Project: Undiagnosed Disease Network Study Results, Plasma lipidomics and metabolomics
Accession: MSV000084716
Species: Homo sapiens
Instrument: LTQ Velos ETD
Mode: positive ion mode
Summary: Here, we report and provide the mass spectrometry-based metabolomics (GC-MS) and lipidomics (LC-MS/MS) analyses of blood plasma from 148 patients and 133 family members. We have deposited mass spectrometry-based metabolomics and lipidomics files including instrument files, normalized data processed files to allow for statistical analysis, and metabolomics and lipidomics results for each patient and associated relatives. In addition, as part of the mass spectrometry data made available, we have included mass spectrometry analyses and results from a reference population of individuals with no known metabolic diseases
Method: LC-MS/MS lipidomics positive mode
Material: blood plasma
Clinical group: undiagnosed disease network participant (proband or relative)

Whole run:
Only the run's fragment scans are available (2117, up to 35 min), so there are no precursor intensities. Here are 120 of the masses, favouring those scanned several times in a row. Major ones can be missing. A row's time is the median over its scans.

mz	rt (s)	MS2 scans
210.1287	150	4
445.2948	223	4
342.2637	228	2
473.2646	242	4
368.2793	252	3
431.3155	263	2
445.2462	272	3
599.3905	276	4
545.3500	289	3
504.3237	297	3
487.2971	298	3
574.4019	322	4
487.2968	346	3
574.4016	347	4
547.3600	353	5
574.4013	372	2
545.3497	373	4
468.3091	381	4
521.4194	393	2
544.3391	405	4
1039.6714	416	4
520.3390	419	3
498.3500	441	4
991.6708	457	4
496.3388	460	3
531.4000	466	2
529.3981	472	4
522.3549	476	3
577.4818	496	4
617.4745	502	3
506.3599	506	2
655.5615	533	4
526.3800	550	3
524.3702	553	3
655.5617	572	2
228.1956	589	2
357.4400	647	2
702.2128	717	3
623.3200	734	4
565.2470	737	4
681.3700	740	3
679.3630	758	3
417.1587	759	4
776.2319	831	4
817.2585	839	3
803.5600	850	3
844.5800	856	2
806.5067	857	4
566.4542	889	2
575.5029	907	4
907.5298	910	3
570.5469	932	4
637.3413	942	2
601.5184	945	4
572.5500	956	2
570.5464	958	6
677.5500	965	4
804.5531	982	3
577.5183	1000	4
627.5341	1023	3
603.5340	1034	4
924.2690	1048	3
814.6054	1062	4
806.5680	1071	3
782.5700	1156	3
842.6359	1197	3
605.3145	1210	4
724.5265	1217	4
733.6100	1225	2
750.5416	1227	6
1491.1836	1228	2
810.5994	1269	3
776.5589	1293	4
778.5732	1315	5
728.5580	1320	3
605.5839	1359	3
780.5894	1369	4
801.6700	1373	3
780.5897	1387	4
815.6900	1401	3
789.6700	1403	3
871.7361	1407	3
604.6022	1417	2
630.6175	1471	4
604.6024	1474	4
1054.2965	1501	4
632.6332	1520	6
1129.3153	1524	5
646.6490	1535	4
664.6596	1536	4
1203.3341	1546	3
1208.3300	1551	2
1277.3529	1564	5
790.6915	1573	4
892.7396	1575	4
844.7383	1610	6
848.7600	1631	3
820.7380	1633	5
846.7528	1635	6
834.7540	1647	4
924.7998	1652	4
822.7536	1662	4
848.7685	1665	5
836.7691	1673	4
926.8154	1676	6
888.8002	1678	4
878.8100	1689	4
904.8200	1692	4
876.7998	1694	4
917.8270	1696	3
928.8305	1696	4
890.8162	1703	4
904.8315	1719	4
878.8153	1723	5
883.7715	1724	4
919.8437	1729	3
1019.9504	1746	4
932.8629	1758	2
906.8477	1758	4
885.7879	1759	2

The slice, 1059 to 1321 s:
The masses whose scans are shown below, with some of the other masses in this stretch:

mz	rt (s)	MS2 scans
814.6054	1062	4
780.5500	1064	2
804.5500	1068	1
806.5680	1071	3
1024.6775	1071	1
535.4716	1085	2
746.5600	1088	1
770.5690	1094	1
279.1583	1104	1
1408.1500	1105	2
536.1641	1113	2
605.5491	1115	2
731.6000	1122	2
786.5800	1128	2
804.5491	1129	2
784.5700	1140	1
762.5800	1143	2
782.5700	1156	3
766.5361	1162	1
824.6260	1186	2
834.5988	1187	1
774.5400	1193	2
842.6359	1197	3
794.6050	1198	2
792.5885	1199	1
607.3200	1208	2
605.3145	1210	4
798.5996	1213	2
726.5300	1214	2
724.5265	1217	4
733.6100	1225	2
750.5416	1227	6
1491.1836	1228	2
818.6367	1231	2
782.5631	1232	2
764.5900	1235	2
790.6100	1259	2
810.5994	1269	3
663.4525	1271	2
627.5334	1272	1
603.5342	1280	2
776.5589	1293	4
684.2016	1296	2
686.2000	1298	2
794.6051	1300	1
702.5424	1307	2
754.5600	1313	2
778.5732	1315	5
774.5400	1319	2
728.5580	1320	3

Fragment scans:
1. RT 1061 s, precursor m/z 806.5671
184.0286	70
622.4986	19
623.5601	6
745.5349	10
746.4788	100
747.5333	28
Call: Best ion formula, uncertain: C46H81NO8P+. A better scan would help confirm this. Confidence 0.77.
Annotated peaks:
184.0286 = C8H9O3P+•
623.5601 = C39H75O5+
747.5333 = C44H76O7P+ (loss of C2H5NO)

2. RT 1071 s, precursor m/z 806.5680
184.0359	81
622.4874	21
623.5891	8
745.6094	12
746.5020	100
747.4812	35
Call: Best ion formula, uncertain: C46H81NO8P+.

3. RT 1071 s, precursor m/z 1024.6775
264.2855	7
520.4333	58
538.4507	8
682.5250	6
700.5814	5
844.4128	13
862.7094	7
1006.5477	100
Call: Best ion formula, uncertain: C52H98NO18+. A better scan would help confirm this. Much of the strong signal is not assigned to this ion.

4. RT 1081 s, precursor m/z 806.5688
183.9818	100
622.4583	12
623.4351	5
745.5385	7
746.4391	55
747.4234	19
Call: Best ion formula, uncertain: C46H81NO8P+. A better scan would help confirm this. Much of the strong signal is not assigned to this ion.

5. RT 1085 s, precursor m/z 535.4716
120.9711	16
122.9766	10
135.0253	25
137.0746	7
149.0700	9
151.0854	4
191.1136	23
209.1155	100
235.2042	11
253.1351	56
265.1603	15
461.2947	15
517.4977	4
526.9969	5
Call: Composition C34H63O4+; not identified further. A better scan would help confirm this.

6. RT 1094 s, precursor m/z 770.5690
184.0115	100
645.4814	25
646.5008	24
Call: Composition C43H81NO8P+; not identified further. A better scan would help confirm this.

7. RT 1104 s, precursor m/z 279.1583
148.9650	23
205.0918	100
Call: Best ion formula, uncertain: C16H23O4+. A better scan would help confirm this. Much of the strong signal is not assigned to this ion.

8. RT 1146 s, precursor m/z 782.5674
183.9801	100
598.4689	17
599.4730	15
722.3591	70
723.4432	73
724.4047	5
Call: Probably PC 36:4, C44H80NO8P, as [M+H]+. Much of the strong signal is not assigned to this ion.

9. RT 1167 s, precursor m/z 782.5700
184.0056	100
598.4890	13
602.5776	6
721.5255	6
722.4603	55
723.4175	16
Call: Best ion formula, uncertain: C44H81NO8P+. A better scan would help confirm this.

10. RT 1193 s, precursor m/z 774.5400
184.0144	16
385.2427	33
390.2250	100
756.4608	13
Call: Best ion formula, uncertain: C45H77NO7P+. A better scan would help confirm this.

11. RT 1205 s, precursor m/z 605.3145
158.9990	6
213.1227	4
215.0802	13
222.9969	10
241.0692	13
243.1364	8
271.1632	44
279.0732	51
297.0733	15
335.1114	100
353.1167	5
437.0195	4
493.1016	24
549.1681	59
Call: Composition C33H51O6P2+; not identified further. A better scan would help confirm this. Much of the strong signal is not assigned to this ion.

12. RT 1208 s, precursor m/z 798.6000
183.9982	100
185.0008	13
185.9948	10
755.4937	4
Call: Composition C45H85NO8P+; not identified further. A better scan would help confirm this. Much of the strong signal is not assigned to this ion.

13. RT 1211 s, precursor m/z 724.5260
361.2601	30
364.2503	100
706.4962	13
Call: Composition C41H75NO7P+; not identified further. A better scan would help confirm this.

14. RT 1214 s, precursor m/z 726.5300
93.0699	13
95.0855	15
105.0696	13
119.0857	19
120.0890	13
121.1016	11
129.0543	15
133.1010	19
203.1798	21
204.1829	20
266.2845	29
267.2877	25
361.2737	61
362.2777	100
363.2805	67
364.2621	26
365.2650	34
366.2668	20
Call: Low-mass fragments fit 133.1010 C10H13+, 129.0543 C6H9O3+, 121.1016 C9H13+, 119.0857 C9H11+, 105.0696 C8H9+, 95.0855 C7H11+, 93.0699 C7H9+.

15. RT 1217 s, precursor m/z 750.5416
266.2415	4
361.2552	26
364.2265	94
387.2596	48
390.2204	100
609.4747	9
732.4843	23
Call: Best ion formula, uncertain: C43H77NO7P+. Confidence 0.77. Class: Glycerophospholipids. A better scan would help confirm this.
Annotated peaks:
364.2265 = C24H30NO2+

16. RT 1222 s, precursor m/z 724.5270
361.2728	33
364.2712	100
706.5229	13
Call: Composition C41H75NO7P+; not identified further.

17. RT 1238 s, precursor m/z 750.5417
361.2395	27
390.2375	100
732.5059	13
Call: Best ion formula, uncertain: C43H77NO7P+. A better scan would help confirm this.

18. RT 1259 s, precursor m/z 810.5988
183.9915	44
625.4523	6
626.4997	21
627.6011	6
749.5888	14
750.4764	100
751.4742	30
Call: Best ion formula, uncertain: C46H85NO8P+. A better scan would help confirm this. Much of the strong signal is not assigned to this ion.

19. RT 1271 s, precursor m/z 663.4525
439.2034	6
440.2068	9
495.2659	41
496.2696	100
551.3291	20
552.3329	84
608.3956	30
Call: Likely Tris(2,4-di-tert-butylphenyl)phosphate, CC(C)(C)c1ccc(OP(=O)(Oc2ccc(C(C)(C)C)cc2C(C)(C)C)Oc2ccc(C(C)(C)C)cc2C(C)(C)C)c(C(C)(C)C)c1 (C42H63O4P, [M+H]+).

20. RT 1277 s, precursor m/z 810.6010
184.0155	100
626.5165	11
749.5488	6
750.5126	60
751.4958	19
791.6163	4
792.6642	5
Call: Likely formula C46H84NO8P ([M+H]+, ion C46H85NO8P+). Confidence 0.84. Class: Glycerophospholipids.
Annotated peaks:
184.0155 = C7H7NO3P+
626.5165 = C40H68NO4+
749.5488 = C44H78O7P+ (loss of C2H7NO)

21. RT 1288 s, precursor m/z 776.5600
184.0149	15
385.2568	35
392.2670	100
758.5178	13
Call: Best ion formula, uncertain: C45H79NO7P+. A better scan would help confirm this.

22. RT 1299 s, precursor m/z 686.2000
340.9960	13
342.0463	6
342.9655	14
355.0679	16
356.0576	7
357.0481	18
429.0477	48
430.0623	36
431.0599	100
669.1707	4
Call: Likely siloxane background ion. A better scan would help confirm this. Confidence 0.93.

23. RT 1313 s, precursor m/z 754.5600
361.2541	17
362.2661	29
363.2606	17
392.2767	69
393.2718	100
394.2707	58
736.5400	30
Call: Tentative formulas, best first: C46H76NO7+, score 0.58. The first would be C46H75NO7 as [M+H]+.

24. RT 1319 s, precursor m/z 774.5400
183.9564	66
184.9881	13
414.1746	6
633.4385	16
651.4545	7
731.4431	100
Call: Best ion formula, uncertain: C43H78NNaO7P+. A better scan would help confirm this. Much of the strong signal is not assigned to this ion.

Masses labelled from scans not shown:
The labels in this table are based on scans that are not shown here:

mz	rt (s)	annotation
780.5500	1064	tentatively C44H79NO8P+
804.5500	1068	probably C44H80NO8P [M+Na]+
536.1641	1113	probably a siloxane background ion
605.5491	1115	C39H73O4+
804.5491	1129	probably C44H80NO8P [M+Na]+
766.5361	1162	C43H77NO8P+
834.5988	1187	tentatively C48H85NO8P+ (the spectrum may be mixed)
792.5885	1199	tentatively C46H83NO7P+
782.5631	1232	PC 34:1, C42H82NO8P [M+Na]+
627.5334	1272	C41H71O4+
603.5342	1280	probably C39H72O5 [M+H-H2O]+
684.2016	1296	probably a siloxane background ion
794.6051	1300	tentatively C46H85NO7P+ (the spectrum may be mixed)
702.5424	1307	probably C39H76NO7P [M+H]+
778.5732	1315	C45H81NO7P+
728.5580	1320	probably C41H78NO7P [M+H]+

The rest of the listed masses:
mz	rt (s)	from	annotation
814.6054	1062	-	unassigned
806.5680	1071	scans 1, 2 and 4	tentatively C46H81NO8P+
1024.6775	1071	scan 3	tentatively C52H98NO18+ (the spectrum may be mixed)
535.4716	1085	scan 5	probably C34H63O4+
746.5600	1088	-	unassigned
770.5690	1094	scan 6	probably C43H81NO8P+
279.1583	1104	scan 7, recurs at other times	tentatively C16H23O4+ (the spectrum may be mixed) (perhaps background, or a peak's tail)
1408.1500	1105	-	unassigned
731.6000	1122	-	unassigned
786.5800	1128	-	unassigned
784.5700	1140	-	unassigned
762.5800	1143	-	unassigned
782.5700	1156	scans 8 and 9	likely PC 36:4, C44H80NO8P [M+H]+ (the spectrum may be mixed)
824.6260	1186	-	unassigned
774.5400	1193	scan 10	tentatively C45H77NO7P+
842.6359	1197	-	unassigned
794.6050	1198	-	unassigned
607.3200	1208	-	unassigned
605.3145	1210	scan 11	probably C33H51O6P2+ (the spectrum may be mixed)
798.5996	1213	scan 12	probably C45H85NO8P+ (the spectrum may be mixed)
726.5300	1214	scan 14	unassigned
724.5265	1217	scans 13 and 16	probably C41H75NO7P+
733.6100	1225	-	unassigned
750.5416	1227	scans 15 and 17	tentatively C43H77NO7P+
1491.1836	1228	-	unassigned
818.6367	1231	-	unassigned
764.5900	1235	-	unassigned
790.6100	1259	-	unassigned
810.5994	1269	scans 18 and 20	probably C46H84NO8P [M+H]+
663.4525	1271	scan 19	likely Tris(2,4-di-tert-butylphenyl)phosphate, C42H63O4P [M+H]+, usually a lab contaminant
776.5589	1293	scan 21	tentatively C45H79NO7P+
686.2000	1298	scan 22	probably a siloxane background ion
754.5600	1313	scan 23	unassigned
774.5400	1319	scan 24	tentatively C43H78NNaO7P+ (the spectrum may be mixed)